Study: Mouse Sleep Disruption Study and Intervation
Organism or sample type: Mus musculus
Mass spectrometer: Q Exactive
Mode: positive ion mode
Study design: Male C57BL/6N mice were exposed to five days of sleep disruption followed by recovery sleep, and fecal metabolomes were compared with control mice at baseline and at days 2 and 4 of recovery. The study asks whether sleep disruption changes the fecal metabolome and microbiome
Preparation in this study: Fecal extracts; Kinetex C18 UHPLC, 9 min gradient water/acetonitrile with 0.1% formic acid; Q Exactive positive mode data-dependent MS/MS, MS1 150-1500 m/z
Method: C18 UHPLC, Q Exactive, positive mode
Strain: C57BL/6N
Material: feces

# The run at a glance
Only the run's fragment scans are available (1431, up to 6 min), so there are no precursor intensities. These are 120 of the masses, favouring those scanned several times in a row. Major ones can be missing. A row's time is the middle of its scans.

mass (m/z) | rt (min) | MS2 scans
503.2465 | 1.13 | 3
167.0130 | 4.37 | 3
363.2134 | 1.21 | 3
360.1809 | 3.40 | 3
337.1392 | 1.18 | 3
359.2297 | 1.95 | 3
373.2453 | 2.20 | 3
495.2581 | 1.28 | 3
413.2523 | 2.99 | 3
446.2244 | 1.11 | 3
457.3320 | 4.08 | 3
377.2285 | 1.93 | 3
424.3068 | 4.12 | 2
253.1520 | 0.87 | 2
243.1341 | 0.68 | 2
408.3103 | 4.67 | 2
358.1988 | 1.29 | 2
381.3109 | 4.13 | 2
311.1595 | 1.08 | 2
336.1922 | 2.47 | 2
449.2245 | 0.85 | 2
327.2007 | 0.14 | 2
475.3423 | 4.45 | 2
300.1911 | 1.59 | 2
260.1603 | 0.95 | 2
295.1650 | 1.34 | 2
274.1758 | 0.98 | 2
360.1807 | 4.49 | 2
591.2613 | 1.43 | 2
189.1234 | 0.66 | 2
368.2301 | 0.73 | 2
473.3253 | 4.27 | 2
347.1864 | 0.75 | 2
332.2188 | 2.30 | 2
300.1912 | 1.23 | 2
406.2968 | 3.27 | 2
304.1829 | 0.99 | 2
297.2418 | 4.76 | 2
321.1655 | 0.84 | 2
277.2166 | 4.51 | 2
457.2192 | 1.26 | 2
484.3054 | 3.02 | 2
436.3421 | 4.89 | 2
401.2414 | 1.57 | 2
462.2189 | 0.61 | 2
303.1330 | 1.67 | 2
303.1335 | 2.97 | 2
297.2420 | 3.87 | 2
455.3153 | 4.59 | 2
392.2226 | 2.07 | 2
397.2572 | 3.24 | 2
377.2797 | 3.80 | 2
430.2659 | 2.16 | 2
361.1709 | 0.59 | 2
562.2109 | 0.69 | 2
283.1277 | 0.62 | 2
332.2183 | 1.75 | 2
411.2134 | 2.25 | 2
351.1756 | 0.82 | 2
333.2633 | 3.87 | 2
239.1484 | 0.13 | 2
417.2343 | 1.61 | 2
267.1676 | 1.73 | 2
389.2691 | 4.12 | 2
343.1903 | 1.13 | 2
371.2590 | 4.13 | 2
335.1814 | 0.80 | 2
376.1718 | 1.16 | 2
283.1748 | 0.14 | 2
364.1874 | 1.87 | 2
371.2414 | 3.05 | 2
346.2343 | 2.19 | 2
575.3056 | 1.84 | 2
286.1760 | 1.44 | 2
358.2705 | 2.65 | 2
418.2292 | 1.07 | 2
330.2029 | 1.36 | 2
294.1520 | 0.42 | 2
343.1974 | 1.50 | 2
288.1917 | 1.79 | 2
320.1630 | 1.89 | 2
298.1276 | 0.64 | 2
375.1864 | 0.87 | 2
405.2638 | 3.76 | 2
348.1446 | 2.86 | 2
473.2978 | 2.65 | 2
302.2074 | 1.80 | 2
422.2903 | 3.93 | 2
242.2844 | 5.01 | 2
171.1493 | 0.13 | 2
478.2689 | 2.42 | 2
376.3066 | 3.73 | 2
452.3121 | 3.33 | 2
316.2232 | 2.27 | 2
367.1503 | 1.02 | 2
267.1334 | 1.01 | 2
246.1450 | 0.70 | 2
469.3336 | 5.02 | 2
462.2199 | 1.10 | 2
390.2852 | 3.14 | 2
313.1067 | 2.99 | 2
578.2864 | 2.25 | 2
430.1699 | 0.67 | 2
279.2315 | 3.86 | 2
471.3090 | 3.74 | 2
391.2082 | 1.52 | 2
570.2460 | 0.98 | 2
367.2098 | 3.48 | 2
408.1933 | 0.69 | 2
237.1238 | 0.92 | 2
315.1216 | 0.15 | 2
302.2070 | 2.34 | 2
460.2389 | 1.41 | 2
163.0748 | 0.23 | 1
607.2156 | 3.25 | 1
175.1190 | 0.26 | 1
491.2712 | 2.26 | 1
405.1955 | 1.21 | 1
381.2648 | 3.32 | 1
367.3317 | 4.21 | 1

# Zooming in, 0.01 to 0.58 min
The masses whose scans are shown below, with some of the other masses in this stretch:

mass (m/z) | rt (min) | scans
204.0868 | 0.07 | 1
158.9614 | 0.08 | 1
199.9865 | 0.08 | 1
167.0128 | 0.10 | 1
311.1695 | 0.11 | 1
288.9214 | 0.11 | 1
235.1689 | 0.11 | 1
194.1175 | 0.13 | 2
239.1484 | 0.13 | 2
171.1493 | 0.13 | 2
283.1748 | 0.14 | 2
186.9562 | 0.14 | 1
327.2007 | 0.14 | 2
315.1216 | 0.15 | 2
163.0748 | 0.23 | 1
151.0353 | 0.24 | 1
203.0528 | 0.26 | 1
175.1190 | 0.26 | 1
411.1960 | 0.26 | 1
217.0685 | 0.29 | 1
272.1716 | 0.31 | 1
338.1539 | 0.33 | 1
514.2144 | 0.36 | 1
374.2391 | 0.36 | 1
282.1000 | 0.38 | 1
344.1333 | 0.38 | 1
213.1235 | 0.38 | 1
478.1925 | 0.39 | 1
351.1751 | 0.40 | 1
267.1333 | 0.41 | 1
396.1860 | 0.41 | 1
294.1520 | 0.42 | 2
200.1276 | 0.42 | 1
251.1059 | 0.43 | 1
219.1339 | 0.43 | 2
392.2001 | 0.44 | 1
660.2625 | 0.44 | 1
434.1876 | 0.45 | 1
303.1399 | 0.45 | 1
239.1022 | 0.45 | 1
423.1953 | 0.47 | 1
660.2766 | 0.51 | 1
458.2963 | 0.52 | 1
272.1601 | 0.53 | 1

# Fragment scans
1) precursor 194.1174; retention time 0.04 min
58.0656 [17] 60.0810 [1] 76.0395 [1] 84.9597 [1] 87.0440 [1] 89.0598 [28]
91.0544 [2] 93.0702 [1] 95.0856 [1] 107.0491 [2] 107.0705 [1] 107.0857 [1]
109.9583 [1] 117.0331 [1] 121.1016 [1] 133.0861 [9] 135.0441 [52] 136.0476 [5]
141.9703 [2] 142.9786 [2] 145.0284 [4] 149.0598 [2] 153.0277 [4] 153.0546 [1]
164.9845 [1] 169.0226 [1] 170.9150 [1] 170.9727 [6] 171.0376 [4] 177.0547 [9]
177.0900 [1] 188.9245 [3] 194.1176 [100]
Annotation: Ion formula C11H16NO2+; adduct and structure open.
Possible structures for C11H16NO2 [M]+ (probability):
  (4-carboxyphenyl)methyl-trimethylazanium, C[N+](C)(C)Cc1ccc(C(=O)O)cc1 10%
  not listed 90%
Fragment ions:
  m/z 58.0656 C3H8N+
  m/z 107.0491 C7H7O+
  m/z 135.0441 C8H7O2+
  m/z 149.0598 C9H9O2+
  m/z 194.1176 C11H16NO2+ (precursor)

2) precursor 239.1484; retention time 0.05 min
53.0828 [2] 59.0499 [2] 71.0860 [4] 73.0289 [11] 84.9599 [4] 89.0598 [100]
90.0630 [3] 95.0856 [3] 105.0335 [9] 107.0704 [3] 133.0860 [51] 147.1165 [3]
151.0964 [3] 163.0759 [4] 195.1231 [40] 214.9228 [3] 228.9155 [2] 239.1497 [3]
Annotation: Ion formula C10H23O6+; adduct and structure open. Class: Organooxygen compounds. May be an in-source fragment.
Fragment ions:
  m/z 73.0289 C3H5O2+
  m/z 89.0598 C4H9O2+
  m/z 105.0335 C7H5O+
  m/z 133.0860 C6H13O3+
  m/z 195.1231 C8H19O5+
  m/z 239.1497 C10H23O6+ (precursor)

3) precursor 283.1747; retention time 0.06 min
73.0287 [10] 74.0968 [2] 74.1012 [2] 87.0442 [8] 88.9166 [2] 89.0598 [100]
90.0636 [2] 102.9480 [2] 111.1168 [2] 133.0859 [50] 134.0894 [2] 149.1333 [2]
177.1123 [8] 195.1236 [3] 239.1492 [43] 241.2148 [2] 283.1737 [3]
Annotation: [M+H]+, C12H26O7, OCCOCCOCCOCCOCCOCCO, Hexaethylene glycol [level 2].
Fragment ions:
  m/z 87.0442 C4H7O2+
  m/z 89.0598 C4H9O2+
  m/z 133.0859 C6H13O3+
  m/z 177.1123 C8H17O4+
  m/z 195.1236 C8H19O5+
  m/z 239.1492 C10H23O6+
  m/z 283.1737 C12H27O7+ (precursor)

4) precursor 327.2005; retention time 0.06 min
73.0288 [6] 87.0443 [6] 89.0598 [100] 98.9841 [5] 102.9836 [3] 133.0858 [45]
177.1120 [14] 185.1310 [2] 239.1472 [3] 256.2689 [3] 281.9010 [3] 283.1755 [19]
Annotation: C14H30O8, seen as [M+H]+; assigned to heptaethylene glycol, OCCOCCOCCOCCOCCOCCOCCO. Class: Organooxygen compounds.
Possible structures for C14H30O8 [M+H]+ (probability):
  heptaethylene glycol, OCCOCCOCCOCCOCCOCCOCCO 99%
  not listed 1%
Fragment ions:
  m/z 73.0288 C3H5O2+
  m/z 87.0443 C4H7O2+
  m/z 89.0598 C4H9O2+
  m/z 133.0858 C6H13O3+
  m/z 177.1120 C8H17O4+
  m/z 283.1755 C12H27O7+

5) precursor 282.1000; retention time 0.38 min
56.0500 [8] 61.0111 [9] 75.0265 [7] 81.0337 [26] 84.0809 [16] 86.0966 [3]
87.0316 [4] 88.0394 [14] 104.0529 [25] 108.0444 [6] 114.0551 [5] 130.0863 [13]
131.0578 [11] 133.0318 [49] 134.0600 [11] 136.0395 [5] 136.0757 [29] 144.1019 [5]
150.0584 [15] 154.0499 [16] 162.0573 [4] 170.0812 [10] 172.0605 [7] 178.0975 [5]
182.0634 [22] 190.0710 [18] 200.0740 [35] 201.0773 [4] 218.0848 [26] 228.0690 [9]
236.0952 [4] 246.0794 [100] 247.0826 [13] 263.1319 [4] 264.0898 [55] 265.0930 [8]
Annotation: C10H20NO6S+; most likely C10H19NO6S as [M+H]+. No structure assigned.
Possible structures for C10H19NO6S [M+H]+ (probability):
  CSCCC(NCC(=O)C(O)C(O)CO)C(=O)O 12%
  not listed 88%
Fragment ions:
  m/z 56.0500 C3H6N+
  m/z 61.0111 C2H5S+
  m/z 75.0265 C3H7S+
  m/z 81.0337 C5H5O+
  m/z 84.0809 C5H10N+
  m/z 88.0394 C3H6NO2+
  m/z 104.0529 C4H10NS+
  m/z 108.0444 C6H6NO+
  m/z 114.0551 C5H8NO2+
  m/z 130.0863 C6H12NO2+
  m/z 133.0318 C5H9O2S+
  m/z 134.0600 C8H8NO+
  m/z 136.0395 C7H6NO2+
  m/z 136.0757 C8H10NO+
  m/z 144.1019 C7H14NO2+
  m/z 150.0584 C5H12NO2S+
  m/z 154.0499 C7H8NO3+
  m/z 170.0812 C8H12NO3+
  m/z 172.0605 C7H10NO4+
  m/z 182.0634 C9H12NOS+
  m/z 190.0710 C7H12NO5+
  m/z 200.0740 C9H14NO2S+
  m/z 218.0848 C9H16NO3S+
  m/z 228.0690 C10H14NO3S+
  m/z 236.0952 C9H18NO4S+
  m/z 246.0794 C10H16NO4S+
  m/z 264.0898 C10H18NO5S+

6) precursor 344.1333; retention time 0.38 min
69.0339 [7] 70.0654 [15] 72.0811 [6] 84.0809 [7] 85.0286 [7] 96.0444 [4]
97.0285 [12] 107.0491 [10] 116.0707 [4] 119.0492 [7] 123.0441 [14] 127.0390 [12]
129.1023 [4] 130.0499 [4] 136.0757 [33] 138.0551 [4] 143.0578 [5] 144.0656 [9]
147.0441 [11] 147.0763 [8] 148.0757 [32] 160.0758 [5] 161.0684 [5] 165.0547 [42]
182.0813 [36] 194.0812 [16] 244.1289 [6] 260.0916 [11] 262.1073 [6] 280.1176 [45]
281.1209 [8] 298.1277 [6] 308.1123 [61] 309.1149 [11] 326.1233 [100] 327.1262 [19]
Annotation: Likely N-Fructosyl tyrosine, O=C(O)C(Cc1ccc(O)cc1)NCC1(O)OC(CO)C(O)C1O or a close isomer (C15H21NO8, [M+H]+). Class: Carboxylic acids and derivatives.
Possible structures for C15H21NO8 [M+H]+ (probability):
  N-Fructosyl tyrosine, O=C(O)C(Cc1ccc(O)cc1)NCC1(O)OC(CO)C(O)C1O 27%
  N-(1-deoxy-fructopyranos-1-yl)-tyrosine betaine, O=C(O)C(Cc1ccc(O)cc1)NCC1(O)OCC(O)C(O)C1O 15%
  O=C(O)C(Cc1ccc(O)cc1)NCC(=O)C(O)C(O)C(O)CO 3%
  not listed 55%
Fragment ions:
  m/z 69.0339 C4H5O+
  m/z 70.0654 C4H8N+
  m/z 72.0811 C4H10N+
  m/z 84.0809 C5H10N+
  m/z 85.0286 C4H5O2+
  m/z 96.0444 C5H6NO+
  m/z 97.0285 C5H5O2+
  m/z 107.0491 C7H7O+
  m/z 116.0707 C5H10NO2+
  m/z 119.0492 C8H7O+
  m/z 123.0441 C7H7O2+
  m/z 127.0390 C6H7O3+
  m/z 130.0499 C5H8NO3+
  m/z 136.0757 C8H10NO+
  m/z 138.0551 C7H8NO2+
  m/z 144.0656 C6H10NO3+
  m/z 147.0441 C9H7O2+
  m/z 148.0757 C9H10NO+
  m/z 160.0758 C10H10NO+
  m/z 165.0547 C9H9O3+
  m/z 182.0813 C9H12NO3+
  m/z 194.0812 C10H12NO3+
  m/z 260.0916 C14H14NO4+
  m/z 262.1073 C14H16NO4+
  m/z 280.1176 C14H18NO5+
  m/z 298.1277 C14H20NO6+
  m/z 308.1123 C15H18NO6+
  m/z 326.1233 C15H20NO7+

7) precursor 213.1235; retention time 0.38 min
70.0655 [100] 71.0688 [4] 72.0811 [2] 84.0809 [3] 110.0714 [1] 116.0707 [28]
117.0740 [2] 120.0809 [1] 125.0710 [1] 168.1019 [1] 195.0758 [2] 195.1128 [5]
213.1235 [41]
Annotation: Likely Pro-Pro, O=C(O)C1CCCN1C(=O)C1CCCN1 or a close isomer (C10H16N2O3, [M+H]+).
Fragment ions:
  m/z 70.0655 C4H8N+
  m/z 116.0707 C5H10NO2+
  m/z 195.1128 C10H15N2O2+
  m/z 213.1235 C10H17N2O3+ (precursor)

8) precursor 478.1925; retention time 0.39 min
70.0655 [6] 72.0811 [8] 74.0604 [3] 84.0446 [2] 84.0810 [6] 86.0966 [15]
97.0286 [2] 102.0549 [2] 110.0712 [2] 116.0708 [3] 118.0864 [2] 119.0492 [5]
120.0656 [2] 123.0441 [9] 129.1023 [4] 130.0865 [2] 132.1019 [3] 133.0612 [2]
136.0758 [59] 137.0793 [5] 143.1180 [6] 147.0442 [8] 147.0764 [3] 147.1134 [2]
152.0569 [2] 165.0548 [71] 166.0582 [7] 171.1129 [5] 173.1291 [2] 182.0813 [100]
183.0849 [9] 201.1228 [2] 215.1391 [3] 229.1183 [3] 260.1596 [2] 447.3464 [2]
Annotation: C18H33NNaO12+; most likely C18H33NO12 as [M+Na]+. No structure assigned. This ion alone may not settle the call.
Fragment ions:
  m/z 70.0655 C4H8N+
  m/z 72.0811 C4H10N+
  m/z 84.0810 C5H10N+
  m/z 86.0966 C5H12N+
  m/z 119.0492 C8H7O+
  m/z 123.0441 C7H7O2+
  m/z 136.0758 C8H10NO+
  m/z 147.0442 C9H7O2+
  m/z 165.0548 C9H9O3+
  m/z 182.0813 C9H12NO3+

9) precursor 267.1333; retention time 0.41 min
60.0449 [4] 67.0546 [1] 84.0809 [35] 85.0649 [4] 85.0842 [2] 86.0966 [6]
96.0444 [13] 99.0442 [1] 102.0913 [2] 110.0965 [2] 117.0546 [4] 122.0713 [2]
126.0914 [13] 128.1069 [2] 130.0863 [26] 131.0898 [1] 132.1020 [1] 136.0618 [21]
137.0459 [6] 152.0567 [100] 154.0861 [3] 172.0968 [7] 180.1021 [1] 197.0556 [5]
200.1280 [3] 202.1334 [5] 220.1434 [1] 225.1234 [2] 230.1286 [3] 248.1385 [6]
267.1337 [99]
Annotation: Tentative composition C13H19N2O4+. A better scan would help confirm this.

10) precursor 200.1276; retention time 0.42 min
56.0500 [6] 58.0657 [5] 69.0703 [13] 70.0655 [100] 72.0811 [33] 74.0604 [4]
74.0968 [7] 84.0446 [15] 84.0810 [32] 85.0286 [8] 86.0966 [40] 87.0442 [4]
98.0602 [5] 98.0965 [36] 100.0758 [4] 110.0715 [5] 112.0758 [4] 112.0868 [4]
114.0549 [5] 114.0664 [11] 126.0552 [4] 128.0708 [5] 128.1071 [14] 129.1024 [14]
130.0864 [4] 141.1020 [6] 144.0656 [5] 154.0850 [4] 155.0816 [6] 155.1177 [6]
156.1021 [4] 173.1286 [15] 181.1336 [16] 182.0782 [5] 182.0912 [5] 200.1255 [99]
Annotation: Candidate ion formulas, none certain: C10H18NO3+ 0.30. Fragments with one fitting formula: 98.0965 C6H12N+, 86.0966 C5H12N+, 85.0286 C4H5O2+, 84.0810 C5H10N+, 84.0446 C4H6NO+, 74.0968 C4H12N+, 72.0811 C4H10N+, 70.0655 C4H8N+, 69.0703 C5H9+, 56.0500 C3H6N+. Possible markers: 86.0966 (leucine or isoleucine immonium), 84.0810 (lysine or pipecolate immonium), 70.0655 (proline immonium).

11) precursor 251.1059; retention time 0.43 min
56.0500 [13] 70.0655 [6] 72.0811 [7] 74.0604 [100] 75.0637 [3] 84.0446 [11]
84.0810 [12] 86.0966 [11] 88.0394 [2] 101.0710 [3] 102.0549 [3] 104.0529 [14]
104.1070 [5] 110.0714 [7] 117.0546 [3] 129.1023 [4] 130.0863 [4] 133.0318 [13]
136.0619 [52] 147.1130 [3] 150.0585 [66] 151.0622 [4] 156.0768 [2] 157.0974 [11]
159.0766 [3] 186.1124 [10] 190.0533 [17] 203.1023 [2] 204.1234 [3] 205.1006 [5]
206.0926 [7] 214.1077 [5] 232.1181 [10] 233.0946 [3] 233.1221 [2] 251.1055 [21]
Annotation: Likely Thr-Met, CSCCC(NC(=O)C(N)C(C)O)C(=O)O or a close isomer (C9H18N2O4S, [M+H]+). Class: Carboxylic acids and derivatives.
Fragment ions:
  m/z 56.0500 C3H6N+
  m/z 70.0655 C4H8N+
  m/z 72.0811 C4H10N+
  m/z 74.0604 C3H8NO+
  m/z 84.0446 C4H6NO+
  m/z 84.0810 C5H10N+
  m/z 86.0966 C5H12N+
  m/z 104.0529 C4H10NS+
  m/z 104.1070 C5H14NO+
  m/z 129.1023 C6H13N2O+
  m/z 130.0863 C6H12NO2+
  m/z 133.0318 C5H9O2S+
  m/z 150.0585 C5H12NO2S+
  m/z 157.0974 C7H13N2O2+
  m/z 186.1124 C9H16NO3+
  m/z 190.0533 C7H12NO3S+
  m/z 205.1006 C8H17N2O2S+
  m/z 251.1055 C9H19N2O4S+ (precursor)

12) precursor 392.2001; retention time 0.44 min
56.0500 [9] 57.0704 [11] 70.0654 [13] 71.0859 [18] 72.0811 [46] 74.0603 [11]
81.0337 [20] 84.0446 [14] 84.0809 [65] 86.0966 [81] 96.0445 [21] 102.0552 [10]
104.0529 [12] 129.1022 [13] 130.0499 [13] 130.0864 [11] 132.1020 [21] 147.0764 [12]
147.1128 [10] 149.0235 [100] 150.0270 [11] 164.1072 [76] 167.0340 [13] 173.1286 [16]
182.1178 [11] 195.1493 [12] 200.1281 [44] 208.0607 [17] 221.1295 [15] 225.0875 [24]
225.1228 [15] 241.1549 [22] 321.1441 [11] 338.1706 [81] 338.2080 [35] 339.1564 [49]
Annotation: Tentative composition C20H30N3O3S+. The call may need more than this one scan.
Possible structures for C20H29N3O3S [M+H]+ (probability):
  CCC(=O)NCCCCCNS(=O)(=O)c1cccc2c(N(C)C)cccc12 (in silico) 11%
  not listed 89%
Fragment ions:
  m/z 56.0500 C3H6N+
  m/z 57.0704 C4H9+
  m/z 70.0654 C4H8N+
  m/z 71.0859 C5H11+
  m/z 72.0811 C4H10N+
  m/z 74.0603 C3H8NO+
  m/z 81.0337 C5H5O+
  m/z 84.0446 C4H6NO+
  m/z 84.0809 C5H10N+
  m/z 86.0966 C5H12N+
  m/z 96.0445 C5H6NO+
  m/z 102.0552 C4H8NO2+
  m/z 104.0529 C4H10NS+
  m/z 129.1022 C6H13N2O+
  m/z 130.0499 C5H8NO3+
  m/z 130.0864 C6H12NO2+
  m/z 132.1020 C6H14NO2+
  m/z 147.0764 C5H11N2O3+
  m/z 147.1128 C6H15N2O2+
  m/z 149.0235 C8H5O3+
  m/z 164.1072 C10H14NO+
  m/z 173.1286 C8H17N2O2+
  m/z 182.1178 C10H16NO2+
  m/z 195.1493 C11H19N2O+
  m/z 200.1281 C10H18NO3+
  m/z 221.1295 C12H17N2O2+
  m/z 225.1228 C11H17N2O3+
  m/z 241.1549 C12H21N2O3+
  m/z 321.1441 C20H21N2S+
  m/z 338.1706 C20H24N3S+

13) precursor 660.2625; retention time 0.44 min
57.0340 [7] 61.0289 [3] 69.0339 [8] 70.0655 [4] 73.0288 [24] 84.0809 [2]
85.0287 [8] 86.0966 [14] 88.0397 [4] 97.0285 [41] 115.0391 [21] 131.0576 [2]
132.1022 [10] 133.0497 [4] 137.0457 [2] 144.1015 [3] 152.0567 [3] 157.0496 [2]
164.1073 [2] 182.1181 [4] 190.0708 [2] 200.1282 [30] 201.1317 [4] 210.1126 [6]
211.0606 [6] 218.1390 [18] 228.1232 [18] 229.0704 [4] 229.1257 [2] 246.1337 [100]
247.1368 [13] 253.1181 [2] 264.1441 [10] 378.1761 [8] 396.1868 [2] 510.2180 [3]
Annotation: Fragments with one fitting formula: 115.0391 C5H7O3+, 86.0966 C5H12N+, 85.0287 C4H5O2+, 73.0288 C3H5O2+, 69.0339 C4H5O+, 57.0340 C3H5O+.

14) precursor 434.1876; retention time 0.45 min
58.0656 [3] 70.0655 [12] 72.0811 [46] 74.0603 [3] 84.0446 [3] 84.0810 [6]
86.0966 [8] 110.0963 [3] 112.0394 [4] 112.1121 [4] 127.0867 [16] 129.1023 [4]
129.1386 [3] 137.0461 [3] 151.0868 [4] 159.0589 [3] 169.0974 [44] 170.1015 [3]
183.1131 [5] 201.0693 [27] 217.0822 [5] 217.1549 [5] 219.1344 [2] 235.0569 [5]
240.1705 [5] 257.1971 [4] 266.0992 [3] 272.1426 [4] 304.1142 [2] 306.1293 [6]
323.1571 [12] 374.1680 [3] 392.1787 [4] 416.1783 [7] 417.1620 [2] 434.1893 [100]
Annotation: C17H32N5O4S2+; most likely C17H31N5O4S2 as [M+H]+. No structure assigned. Class: Carboxylic acids and derivatives.
Fragment ions:
  m/z 58.0656 C3H8N+
  m/z 70.0655 C4H8N+
  m/z 72.0811 C4H10N+
  m/z 74.0603 C3H8NO+
  m/z 84.0446 C4H6NO+
  m/z 84.0810 C5H10N+
  m/z 86.0966 C5H12N+
  m/z 110.0963 C7H12N+
  m/z 112.0394 C5H6NO2+
  m/z 112.1121 C7H14N+
  m/z 127.0867 C6H11N2O+
  m/z 129.1023 C6H13N2O+
  m/z 129.1386 C7H17N2+
  m/z 151.0868 C8H11N2O+
  m/z 159.0589 C6H11N2OS+
  m/z 169.0974 C8H13N2O2+
  m/z 183.1131 C9H15N2O2+
  m/z 217.0822 C9H17N2S2+
  m/z 217.1549 C10H21N2O3+
  m/z 219.1344 C9H19N2O4+
  m/z 240.1705 C12H22N3O2+
  m/z 257.1971 C12H25N4O2+
  m/z 266.0992 C9H20N3O2S2+
  m/z 272.1426 C12H22N3O2S+
  m/z 304.1142 C12H22N3O2S2+
  m/z 323.1571 C12H27N4O2S2+
  m/z 374.1680 C15H28N5O2S2+
  m/z 392.1787 C15H30N5O3S2+
  m/z 416.1783 C17H30N5O3S2+
  m/z 417.1620 C17H29N4O4S2+
  m/z 434.1893 C17H32N5O4S2+ (precursor)

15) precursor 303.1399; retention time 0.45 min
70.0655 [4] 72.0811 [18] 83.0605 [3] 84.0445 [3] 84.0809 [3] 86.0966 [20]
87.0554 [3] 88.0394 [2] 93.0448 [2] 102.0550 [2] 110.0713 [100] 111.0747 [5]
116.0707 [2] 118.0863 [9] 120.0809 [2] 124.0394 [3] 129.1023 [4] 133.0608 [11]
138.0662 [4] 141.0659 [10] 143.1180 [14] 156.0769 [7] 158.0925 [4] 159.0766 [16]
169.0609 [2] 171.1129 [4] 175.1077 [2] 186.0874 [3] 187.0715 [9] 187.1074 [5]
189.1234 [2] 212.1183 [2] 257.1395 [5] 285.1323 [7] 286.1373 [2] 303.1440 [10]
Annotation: Fragments with one fitting formula: 86.0966 C5H12N+, 72.0811 C4H10N+. Possible markers: 86.0966 (leucine or isoleucine immonium).

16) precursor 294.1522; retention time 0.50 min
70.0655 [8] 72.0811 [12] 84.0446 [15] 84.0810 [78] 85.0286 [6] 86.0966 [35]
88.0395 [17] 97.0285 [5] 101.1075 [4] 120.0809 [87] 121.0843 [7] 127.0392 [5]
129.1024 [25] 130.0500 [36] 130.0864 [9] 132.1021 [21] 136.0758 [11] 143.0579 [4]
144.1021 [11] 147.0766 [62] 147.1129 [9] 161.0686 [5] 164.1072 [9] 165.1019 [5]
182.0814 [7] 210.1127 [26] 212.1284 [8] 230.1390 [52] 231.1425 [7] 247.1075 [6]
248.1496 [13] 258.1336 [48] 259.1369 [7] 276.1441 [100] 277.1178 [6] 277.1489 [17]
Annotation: C12H24NO7+; most likely C12H23NO7 as [M+H]+. No structure assigned. Class: Carboxylic acids and derivatives.
Possible structures for C12H23NO7 [M+H]+ (probability):
  CC(C)CC(NC(C=O)C(O)C(O)C(O)CO)C(=O)O 7%
  CC(C)CC(NCC(=O)C(O)C(O)C(O)CO)C(=O)O 6%
  not listed 87%
Fragment ions:
  m/z 70.0655 C4H8N+
  m/z 72.0811 C4H10N+
  m/z 84.0446 C4H6NO+
  m/z 84.0810 C5H10N+
  m/z 85.0286 C4H5O2+
  m/z 86.0966 C5H12N+
  m/z 88.0395 C3H6NO2+
  m/z 97.0285 C5H5O2+
  m/z 127.0392 C6H7O3+
  m/z 130.0500 C5H8NO3+
  m/z 130.0864 C6H12NO2+
  m/z 132.1021 C6H14NO2+
  m/z 136.0758 C8H10NO+
  m/z 144.1021 C7H14NO2+
  m/z 164.1072 C10H14NO+
  m/z 182.0814 C9H12NO3+
  m/z 210.1127 C11H16NO3+
  m/z 212.1284 C11H18NO3+
  m/z 230.1390 C11H20NO4+
  m/z 248.1496 C11H22NO5+
  m/z 258.1336 C12H20NO5+
  m/z 276.1441 C12H22NO6+

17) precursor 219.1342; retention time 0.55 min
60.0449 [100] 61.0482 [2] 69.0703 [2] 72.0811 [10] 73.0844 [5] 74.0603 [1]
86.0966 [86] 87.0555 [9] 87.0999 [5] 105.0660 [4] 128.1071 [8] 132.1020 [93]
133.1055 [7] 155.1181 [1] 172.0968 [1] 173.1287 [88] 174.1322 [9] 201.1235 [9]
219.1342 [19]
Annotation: Level 2: Serylleucine | C9H18N2O4 | [M+H]+ | CC(C)CC(NC(=O)C(N)CO)C(=O)O Isomers are not excluded.
Fragment ions:
  m/z 60.0449 C2H6NO+
  m/z 69.0703 C5H9+
  m/z 72.0811 C4H10N+
  m/z 74.0603 C3H8NO+
  m/z 86.0966 C5H12N+
  m/z 87.0555 C3H7N2O+
  m/z 105.0660 C3H9N2O2+
  m/z 128.1071 C7H14NO+
  m/z 132.1020 C6H14NO2+
  m/z 155.1181 C8H15N2O+
  m/z 172.0968 C8H14NO3+
  m/z 173.1287 C8H17N2O2+
  m/z 201.1235 C9H17N2O3+
  m/z 219.1342 C9H19N2O4+ (precursor)

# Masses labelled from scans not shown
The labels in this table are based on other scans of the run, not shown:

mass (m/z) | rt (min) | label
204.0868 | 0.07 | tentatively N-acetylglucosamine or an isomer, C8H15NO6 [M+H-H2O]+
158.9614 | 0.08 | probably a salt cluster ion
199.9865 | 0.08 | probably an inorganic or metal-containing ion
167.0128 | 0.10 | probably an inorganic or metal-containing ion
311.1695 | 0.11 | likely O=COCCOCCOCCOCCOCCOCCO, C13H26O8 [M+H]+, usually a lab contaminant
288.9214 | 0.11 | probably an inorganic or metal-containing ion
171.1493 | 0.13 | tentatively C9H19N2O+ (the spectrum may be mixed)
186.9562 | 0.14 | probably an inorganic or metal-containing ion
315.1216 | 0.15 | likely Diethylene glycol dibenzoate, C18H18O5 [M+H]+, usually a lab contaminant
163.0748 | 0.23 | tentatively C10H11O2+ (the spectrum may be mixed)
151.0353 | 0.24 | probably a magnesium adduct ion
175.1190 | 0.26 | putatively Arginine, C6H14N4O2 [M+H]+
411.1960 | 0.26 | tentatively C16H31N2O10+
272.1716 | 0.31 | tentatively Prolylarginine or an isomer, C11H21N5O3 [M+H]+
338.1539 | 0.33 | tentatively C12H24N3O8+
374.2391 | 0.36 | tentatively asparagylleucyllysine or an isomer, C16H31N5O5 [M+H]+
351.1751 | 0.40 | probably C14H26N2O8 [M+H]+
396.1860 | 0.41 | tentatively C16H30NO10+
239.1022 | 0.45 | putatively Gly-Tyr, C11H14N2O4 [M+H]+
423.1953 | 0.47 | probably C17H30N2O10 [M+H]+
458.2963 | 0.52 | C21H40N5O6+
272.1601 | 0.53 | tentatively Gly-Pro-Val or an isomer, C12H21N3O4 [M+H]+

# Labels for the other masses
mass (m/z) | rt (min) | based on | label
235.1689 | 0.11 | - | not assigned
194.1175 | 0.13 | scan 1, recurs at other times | C11H16NO2+ (perhaps background, or a peak's tail)
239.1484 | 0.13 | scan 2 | C10H23O6+
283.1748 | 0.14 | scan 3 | putatively Hexaethylene glycol, C12H26O7 [M+H]+, usually a lab contaminant
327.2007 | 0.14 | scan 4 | heptaethylene glycol, C14H30O8 [M+H]+, usually a lab contaminant
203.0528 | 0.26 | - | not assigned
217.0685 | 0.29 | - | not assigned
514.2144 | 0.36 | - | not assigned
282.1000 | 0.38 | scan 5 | probably C10H19NO6S [M+H]+
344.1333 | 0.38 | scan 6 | likely N-Fructosyl tyrosine or an isomer, C15H21NO8 [M+H]+
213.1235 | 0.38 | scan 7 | likely Pro-Pro or an isomer, C10H16N2O3 [M+H]+
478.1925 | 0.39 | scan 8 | probably C18H33NO12 [M+Na]+
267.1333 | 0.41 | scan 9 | tentatively C13H19N2O4+
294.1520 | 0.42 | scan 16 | probably C12H23NO7 [M+H]+
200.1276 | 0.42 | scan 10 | not assigned
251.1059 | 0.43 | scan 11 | likely Thr-Met or an isomer, C9H18N2O4S [M+H]+
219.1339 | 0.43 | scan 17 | putatively Serylleucine or an isomer, C9H18N2O4 [M+H]+
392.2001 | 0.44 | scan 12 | tentatively C20H30N3O3S+
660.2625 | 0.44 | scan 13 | not assigned
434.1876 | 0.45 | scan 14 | probably C17H31N5O4S2 [M+H]+
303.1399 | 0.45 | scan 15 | not assigned
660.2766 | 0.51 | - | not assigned